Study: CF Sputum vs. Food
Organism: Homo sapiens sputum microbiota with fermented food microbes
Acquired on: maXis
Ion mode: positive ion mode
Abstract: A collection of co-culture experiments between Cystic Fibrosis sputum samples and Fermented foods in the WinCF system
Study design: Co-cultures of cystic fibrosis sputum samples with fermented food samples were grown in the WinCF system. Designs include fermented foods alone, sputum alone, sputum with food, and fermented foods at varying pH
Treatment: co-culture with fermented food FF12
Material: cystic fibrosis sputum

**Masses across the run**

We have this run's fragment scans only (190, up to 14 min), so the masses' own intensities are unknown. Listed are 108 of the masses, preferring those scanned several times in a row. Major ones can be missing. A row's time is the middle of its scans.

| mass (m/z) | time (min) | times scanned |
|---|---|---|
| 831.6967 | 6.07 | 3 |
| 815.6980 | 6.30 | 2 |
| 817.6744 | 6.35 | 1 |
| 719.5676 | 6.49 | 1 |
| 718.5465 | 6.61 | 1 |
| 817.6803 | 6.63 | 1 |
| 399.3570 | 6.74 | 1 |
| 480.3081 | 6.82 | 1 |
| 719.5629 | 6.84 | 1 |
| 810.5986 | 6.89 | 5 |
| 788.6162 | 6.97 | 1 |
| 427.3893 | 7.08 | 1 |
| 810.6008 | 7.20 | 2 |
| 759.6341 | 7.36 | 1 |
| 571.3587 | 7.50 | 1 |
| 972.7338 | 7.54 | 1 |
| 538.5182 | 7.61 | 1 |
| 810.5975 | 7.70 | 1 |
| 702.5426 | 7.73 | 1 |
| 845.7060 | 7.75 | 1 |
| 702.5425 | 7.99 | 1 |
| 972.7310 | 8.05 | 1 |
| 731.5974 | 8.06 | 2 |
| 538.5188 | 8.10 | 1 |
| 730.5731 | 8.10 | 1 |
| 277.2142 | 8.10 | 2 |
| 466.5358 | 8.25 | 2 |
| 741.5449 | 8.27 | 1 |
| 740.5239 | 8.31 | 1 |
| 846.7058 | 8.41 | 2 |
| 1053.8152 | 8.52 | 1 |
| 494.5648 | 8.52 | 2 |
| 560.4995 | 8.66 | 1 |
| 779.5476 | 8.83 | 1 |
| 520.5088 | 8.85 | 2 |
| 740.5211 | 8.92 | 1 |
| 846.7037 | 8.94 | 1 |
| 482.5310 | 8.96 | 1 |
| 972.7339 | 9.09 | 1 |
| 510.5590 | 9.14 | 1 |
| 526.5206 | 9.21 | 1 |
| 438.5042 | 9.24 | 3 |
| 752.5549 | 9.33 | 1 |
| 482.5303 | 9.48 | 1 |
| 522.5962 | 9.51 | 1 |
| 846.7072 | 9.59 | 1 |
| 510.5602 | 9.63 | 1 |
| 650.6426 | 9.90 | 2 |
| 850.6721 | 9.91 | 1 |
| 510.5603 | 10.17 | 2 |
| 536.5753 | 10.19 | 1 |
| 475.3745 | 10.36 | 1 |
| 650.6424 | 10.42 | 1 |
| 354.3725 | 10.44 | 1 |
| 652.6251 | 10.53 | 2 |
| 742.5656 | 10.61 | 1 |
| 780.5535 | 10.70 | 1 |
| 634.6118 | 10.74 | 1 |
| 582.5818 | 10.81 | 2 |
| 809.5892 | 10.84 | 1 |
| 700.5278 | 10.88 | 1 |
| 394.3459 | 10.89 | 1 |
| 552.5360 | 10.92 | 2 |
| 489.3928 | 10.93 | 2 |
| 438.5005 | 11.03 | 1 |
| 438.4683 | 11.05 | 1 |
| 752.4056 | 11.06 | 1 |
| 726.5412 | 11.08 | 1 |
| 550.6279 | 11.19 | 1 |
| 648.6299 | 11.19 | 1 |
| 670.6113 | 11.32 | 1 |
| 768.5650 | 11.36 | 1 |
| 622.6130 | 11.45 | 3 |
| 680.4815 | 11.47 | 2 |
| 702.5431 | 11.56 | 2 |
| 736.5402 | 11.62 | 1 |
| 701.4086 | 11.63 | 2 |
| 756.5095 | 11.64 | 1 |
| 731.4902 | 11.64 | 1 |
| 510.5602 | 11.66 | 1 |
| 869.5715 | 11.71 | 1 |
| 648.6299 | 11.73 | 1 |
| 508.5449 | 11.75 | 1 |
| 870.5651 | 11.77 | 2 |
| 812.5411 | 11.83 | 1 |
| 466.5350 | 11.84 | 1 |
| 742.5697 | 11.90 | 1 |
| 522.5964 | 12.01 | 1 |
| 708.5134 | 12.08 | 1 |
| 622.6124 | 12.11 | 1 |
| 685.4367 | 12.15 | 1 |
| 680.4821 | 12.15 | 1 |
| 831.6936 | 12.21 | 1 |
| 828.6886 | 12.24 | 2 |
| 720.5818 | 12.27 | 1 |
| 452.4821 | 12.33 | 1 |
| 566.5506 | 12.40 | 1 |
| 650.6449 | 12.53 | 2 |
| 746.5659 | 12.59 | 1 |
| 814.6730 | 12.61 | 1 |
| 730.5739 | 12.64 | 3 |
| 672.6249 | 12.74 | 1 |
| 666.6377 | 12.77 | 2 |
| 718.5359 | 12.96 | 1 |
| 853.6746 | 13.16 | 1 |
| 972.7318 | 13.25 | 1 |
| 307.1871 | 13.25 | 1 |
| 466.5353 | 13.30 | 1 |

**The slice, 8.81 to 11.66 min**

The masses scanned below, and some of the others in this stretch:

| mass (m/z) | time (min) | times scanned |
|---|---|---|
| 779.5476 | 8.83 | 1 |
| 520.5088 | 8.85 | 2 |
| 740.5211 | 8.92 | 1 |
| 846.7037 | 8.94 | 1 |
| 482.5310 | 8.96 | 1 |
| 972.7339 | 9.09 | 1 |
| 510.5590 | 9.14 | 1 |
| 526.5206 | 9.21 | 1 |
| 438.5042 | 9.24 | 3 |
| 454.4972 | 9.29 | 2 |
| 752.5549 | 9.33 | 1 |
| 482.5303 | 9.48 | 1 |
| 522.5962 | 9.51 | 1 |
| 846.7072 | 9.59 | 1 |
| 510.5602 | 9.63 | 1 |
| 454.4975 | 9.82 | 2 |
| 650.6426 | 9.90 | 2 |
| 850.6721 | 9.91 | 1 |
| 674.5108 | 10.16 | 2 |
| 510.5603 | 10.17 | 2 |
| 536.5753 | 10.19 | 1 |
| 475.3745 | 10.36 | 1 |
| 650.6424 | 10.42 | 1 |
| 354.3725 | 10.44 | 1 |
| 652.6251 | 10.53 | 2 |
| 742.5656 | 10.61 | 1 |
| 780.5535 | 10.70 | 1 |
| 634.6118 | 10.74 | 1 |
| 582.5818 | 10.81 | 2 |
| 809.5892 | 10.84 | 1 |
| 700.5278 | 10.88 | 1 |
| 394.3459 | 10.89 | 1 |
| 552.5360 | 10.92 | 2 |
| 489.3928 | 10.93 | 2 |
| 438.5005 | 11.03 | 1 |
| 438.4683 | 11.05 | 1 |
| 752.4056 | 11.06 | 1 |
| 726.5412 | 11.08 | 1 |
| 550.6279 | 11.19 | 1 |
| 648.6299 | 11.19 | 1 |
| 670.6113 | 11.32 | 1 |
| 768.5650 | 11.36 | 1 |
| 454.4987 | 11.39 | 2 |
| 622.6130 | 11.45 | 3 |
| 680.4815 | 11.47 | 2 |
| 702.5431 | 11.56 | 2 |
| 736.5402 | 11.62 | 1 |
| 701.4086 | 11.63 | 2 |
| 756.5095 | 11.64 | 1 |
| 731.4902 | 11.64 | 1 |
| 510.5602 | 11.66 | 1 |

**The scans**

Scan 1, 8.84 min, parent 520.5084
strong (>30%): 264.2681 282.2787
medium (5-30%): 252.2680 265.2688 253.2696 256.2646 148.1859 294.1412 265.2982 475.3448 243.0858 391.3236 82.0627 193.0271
[M+H-H2O]+ of Cer 18:1;O2/16:0, C34H67NO3 (rule-based lipid annotation).
Peaks:
- 252.2680 = C17H34N+
- 256.2646 = C16H34NO+
- 264.2681 = C18H34N+
- 282.2787 = C18H36NO+

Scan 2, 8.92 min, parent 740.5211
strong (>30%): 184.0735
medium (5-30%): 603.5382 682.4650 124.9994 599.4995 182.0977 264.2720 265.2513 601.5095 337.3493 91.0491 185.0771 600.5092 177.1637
Composition C41H75NO8P+; not identified further. Likely class: Glycerophospholipids.
Peaks:
- 124.9994 = C2H6O4P+
- 177.1637 = C13H21+
- 603.5382 = C39H71O4+

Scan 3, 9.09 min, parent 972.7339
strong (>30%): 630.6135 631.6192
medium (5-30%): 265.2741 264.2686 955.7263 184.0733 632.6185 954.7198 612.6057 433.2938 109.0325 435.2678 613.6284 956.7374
Composition C54H102NO13+; not identified further.

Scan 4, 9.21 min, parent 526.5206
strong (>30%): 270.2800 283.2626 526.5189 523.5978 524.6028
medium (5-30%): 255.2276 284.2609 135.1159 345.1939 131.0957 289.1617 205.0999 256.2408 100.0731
Ion formula probably C33H68NO3+. Much of the strong signal is not assigned to this ion.

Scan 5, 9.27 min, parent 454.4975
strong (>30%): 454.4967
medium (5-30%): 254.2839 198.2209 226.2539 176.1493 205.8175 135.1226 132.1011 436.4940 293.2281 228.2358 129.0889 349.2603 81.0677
Ion formula probably C30H64NO+.

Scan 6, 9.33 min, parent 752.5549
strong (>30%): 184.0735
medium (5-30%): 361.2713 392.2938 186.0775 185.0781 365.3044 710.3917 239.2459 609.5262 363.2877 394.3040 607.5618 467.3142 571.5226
Ion formula probably C43H79NO7P+. This scan alone may not settle the call.
Peaks:
- 365.3044 = C23H41O3+
- 467.3142 = C23H48O7P+
- 609.5262 = C41H69O3+

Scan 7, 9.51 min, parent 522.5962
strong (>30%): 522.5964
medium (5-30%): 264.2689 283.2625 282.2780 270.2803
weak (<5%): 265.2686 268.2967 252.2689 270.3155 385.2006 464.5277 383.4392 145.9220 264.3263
Ion formula probably C36H76N+.

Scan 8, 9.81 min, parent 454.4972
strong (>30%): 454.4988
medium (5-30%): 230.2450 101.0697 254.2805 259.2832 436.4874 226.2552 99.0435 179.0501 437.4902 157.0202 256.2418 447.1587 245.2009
Ion formula probably C30H64NO+. This scan alone may not settle the call. Much of the strong signal is not assigned to this ion.

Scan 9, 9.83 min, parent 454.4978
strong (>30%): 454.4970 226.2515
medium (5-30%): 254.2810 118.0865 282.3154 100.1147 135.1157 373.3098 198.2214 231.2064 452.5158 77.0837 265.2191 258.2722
Ion formula probably C30H64NO+. This scan alone may not settle the call.

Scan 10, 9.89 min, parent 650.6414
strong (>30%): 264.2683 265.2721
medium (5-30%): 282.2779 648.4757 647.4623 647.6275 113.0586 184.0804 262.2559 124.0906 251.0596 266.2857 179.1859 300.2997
Level 3: Cer 18:1;O2/24:0 | C42H83NO3 | [M+H]+. Double-bond positions are not determined.
Peaks:
- 264.2683 = C18H34N+
- 266.2857 = C18H36N+

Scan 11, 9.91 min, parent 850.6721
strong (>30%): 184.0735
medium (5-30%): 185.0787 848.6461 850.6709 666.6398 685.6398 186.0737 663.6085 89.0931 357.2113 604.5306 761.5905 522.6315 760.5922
Lipid: PC O-42:5 (C50H92NO7P, [M+H]+). Only the total of carbons and double bonds is known.
Peaks:
- 604.5306 = C38H70NO4+
- 666.6398 = C42H84NO4+
- 850.6709 = precursor

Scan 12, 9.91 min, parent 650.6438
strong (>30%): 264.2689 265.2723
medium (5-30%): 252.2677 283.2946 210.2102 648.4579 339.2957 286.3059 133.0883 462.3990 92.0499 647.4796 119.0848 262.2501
C42H84NO3+; most likely C42H83NO3 as [M+H]+. No structure assigned. Much of the strong signal is not assigned to this ion.

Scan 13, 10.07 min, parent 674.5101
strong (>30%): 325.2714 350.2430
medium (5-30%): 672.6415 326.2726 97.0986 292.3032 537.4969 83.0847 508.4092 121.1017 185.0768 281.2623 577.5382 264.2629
Fragments with one fitting formula: 121.1017 C9H13+. Formula: undetermined. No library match.

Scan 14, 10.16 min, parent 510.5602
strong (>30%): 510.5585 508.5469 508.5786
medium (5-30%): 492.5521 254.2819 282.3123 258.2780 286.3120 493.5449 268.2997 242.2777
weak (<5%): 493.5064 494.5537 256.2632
Losses from the precursor: H2O to 492.5521. Formula: undetermined. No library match.

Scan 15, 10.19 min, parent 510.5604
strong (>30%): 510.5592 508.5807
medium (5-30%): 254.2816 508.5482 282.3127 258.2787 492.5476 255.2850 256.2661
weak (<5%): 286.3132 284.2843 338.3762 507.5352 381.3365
Ion formula probably C34H72NO+.

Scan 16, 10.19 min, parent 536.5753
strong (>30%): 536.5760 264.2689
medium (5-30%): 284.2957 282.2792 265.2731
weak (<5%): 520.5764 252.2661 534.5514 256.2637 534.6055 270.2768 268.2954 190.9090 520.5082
Ion formula probably C36H74NO+.
Peaks:
- 256.2637 = C16H34NO+
- 264.2689 = C18H34N+
- 282.2792 = C18H36NO+
- 284.2957 = C18H38NO+
- 536.5760 = precursor

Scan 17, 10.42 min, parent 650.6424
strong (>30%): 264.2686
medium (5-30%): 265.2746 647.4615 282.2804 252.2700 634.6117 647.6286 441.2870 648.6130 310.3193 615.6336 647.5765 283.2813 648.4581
The fragments point to ceramide: Cer 18:1;O2/24:0, C42H83NO3, [M+H]+.
Peaks:
- 252.2700 = C17H34N+
- 264.2686 = C18H34N+
- 282.2804 = C18H36NO+
- 634.6117 = C41H80NO3+ (loss of CH4)

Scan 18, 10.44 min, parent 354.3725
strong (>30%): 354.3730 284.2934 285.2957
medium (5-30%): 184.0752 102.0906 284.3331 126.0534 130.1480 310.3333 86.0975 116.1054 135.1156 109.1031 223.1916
C23H48NO+; most likely C23H47NO as [M+H]+. No structure assigned.

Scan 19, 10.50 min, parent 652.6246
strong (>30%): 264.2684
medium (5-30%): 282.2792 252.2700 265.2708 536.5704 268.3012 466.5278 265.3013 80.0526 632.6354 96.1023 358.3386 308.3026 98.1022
Probably Cer 41:1;O3, C41H81NO4, as [M+H]+.
Peaks:
- 252.2700 = C17H34N+
- 264.2684 = C18H34N+
- 268.3012 = C18H38N+
- 282.2792 = C18H36NO+

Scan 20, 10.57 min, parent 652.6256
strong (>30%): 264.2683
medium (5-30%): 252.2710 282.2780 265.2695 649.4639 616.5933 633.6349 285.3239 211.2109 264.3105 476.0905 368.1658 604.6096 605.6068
Probably Cer 41:1;O3, C41H81NO4, as [M+H]+.

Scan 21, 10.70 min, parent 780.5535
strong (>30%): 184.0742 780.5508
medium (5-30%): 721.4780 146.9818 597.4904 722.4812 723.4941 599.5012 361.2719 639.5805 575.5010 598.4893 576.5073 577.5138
Ion formula probably C42H80NNaO8P+.
Peaks:
- 146.9818 = C2H5NaO4P+
- 361.2719 = C21H38NaO3+
- 575.5010 = C35H68NaO4+
- 597.4904 = C39H65O4+
- 599.5012 = C37H68NaO4+
- 721.4780 = C39H71NaO8P+ (loss of C3H9N)
- 723.4941 = C39H73NaO8P+ (loss of C3H7N)
- 780.5508 = precursor

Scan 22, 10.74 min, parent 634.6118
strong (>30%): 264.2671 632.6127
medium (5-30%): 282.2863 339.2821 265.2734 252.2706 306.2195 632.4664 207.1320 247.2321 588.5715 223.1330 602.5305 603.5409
Ion formula probably C41H80NO3+.

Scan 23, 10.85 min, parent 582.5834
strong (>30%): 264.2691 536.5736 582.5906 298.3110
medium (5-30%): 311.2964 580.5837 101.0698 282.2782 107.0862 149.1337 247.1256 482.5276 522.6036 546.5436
Fragments with one fitting formula: 107.0862 C8H11+. Formula: undetermined. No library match.

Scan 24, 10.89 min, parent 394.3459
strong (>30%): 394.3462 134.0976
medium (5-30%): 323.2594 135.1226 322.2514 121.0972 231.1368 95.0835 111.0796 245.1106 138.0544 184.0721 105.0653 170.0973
[M+H]+ of C28H43N, probably DODPA, CC(C)(C)CC(C)(C)c1ccc(Nc2ccc(C(C)(C)CC(C)(C)C)cc2)cc1.

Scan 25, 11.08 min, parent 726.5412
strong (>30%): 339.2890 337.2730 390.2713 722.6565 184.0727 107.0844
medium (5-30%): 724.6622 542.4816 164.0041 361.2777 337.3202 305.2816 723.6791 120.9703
Ion formula probably C41H77NO7P+. This scan alone may not settle the call.

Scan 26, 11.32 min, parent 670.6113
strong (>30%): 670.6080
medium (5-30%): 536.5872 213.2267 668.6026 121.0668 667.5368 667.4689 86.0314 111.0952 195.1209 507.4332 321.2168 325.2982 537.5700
Composition C42H81NNaO3+; not identified further. This ion alone may not settle the call. Much of the strong signal is not assigned to this ion.

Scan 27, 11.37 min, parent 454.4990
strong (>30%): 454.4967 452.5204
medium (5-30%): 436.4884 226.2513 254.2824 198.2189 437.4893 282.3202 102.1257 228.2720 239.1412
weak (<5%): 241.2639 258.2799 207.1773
Ion formula probably C30H64NO+. This scan alone may not settle the call.

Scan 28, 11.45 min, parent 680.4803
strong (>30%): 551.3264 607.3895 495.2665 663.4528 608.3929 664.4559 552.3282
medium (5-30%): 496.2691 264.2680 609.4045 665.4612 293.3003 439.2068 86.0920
Ion formula probably C42H67NO4P+.

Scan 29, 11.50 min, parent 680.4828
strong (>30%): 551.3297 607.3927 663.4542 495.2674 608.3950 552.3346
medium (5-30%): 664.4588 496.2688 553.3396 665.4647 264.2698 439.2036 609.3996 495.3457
[M+NH4]+ of C42H63O4P, probably Tris(2,4-di-tert-butylphenyl)phosphate, CC(C)(C)c1ccc(OP(=O)(Oc2ccc(C(C)(C)C)cc2C(C)(C)C)Oc2ccc(C(C)(C)C)cc2C(C)(C)C)c(C(C)(C)C)c1. Likely class: Organic phosphoric acids and derivatives.
Peaks:
- 264.2698 = C18H34N+
- 439.2036 = C26H32O4P+
- 495.2674 = C30H40O4P+
- 551.3297 = C34H48O4P+
- 607.3927 = C38H56O4P+ (loss of C4H11N)
- 663.4542 = C42H64O4P+ (loss of NH3)
Ranked candidates for C42H63O4P [M+NH4]+:
- Tris(2,4-di-tert-butylphenyl)phosphate, CC(C)(C)c1ccc(OP(=O)(Oc2ccc(C(C)(C)C)cc2C(C)(C)C)Oc2ccc(C(C)(C)C)cc2C(C)(C)C)c(C(C)(C)C)c1: 0.79
- other: 0.21

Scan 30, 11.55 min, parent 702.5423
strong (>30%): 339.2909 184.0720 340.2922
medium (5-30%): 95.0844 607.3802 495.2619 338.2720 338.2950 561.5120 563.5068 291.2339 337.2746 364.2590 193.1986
C39H77NO7P+; most likely C39H76NO7P as [M+H]+. No structure assigned.

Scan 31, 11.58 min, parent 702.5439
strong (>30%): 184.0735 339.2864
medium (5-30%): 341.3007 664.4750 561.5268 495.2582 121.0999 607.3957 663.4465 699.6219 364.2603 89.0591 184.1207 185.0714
Ion formula probably C39H77NO7P+.

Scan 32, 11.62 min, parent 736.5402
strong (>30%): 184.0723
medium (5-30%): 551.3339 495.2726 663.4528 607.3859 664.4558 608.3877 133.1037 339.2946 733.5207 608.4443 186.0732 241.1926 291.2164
Formula: undetermined. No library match.

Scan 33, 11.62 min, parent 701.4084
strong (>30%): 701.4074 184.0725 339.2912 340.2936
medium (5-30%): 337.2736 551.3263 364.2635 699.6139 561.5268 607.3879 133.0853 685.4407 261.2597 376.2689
Formula: undetermined. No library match.

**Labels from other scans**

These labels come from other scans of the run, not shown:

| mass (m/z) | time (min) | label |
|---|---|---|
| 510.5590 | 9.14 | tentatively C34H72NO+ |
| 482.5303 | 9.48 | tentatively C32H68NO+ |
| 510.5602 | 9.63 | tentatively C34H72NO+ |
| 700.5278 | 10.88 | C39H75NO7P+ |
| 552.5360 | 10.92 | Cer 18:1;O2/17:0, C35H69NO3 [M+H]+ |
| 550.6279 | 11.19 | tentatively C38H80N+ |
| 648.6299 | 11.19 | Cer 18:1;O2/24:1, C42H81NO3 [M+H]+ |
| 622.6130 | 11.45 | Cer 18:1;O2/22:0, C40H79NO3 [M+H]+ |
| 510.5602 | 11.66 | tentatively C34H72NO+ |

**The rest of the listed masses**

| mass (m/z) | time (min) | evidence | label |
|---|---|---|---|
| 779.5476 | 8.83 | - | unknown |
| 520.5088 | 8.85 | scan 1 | Cer 18:1;O2/16:0, C34H67NO3 [M+H-H2O]+ |
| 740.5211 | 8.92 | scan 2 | C41H75NO8P+ |
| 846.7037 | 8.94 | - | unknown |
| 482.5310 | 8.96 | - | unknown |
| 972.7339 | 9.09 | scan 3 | probably C54H102NO13+ |
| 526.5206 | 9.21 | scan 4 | tentatively C33H68NO3+ (the spectrum may be mixed) |
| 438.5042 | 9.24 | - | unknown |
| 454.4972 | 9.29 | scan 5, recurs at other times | tentatively C30H64NO+ (perhaps background, or a peak's tail) |
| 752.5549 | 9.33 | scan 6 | tentatively C43H79NO7P+ |
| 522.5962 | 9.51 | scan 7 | tentatively C36H76N+ |
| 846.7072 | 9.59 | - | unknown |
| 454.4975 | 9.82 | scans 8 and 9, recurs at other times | tentatively C30H64NO+ (the spectrum may be mixed) (perhaps background, or a peak's tail) |
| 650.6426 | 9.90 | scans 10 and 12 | Cer 18:1;O2/24:0, C42H83NO3 [M+H]+ |
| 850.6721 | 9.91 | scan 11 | PC O-42:5, C50H92NO7P [M+H]+ |
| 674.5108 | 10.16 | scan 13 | unknown |
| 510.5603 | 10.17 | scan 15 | tentatively C34H72NO+ |
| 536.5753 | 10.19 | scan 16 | tentatively C36H74NO+ |
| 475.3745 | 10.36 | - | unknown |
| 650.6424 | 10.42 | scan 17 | Cer 18:1;O2/24:0, C42H83NO3 [M+H]+ |
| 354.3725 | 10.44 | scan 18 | probably C23H47NO [M+H]+ |
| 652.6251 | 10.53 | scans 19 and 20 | likely Cer 41:1;O3, C41H81NO4 [M+H]+ |
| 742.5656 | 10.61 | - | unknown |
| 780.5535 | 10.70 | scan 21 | tentatively C42H80NNaO8P+ |
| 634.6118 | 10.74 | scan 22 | tentatively C41H80NO3+ |
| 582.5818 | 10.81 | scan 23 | unknown |
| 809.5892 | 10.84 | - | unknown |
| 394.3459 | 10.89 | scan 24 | likely DODPA, C28H43N [M+H]+, usually a lab contaminant |
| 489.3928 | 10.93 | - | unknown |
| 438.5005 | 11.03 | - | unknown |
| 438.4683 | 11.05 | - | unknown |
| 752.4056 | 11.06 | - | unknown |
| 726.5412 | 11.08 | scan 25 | tentatively C41H77NO7P+ |
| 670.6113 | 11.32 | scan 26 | probably C42H81NNaO3+ (the spectrum may be mixed) |
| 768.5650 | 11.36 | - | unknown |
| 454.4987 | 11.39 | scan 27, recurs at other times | tentatively C30H64NO+ (perhaps background, or a peak's tail) |
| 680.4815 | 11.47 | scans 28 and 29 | likely Tris(2,4-di-tert-butylphenyl)phosphate, C42H63O4P [M+NH4]+, usually a lab contaminant |
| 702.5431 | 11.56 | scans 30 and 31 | probably C39H76NO7P [M+H]+ |
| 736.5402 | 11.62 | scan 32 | unknown |
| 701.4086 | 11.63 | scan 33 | unknown |
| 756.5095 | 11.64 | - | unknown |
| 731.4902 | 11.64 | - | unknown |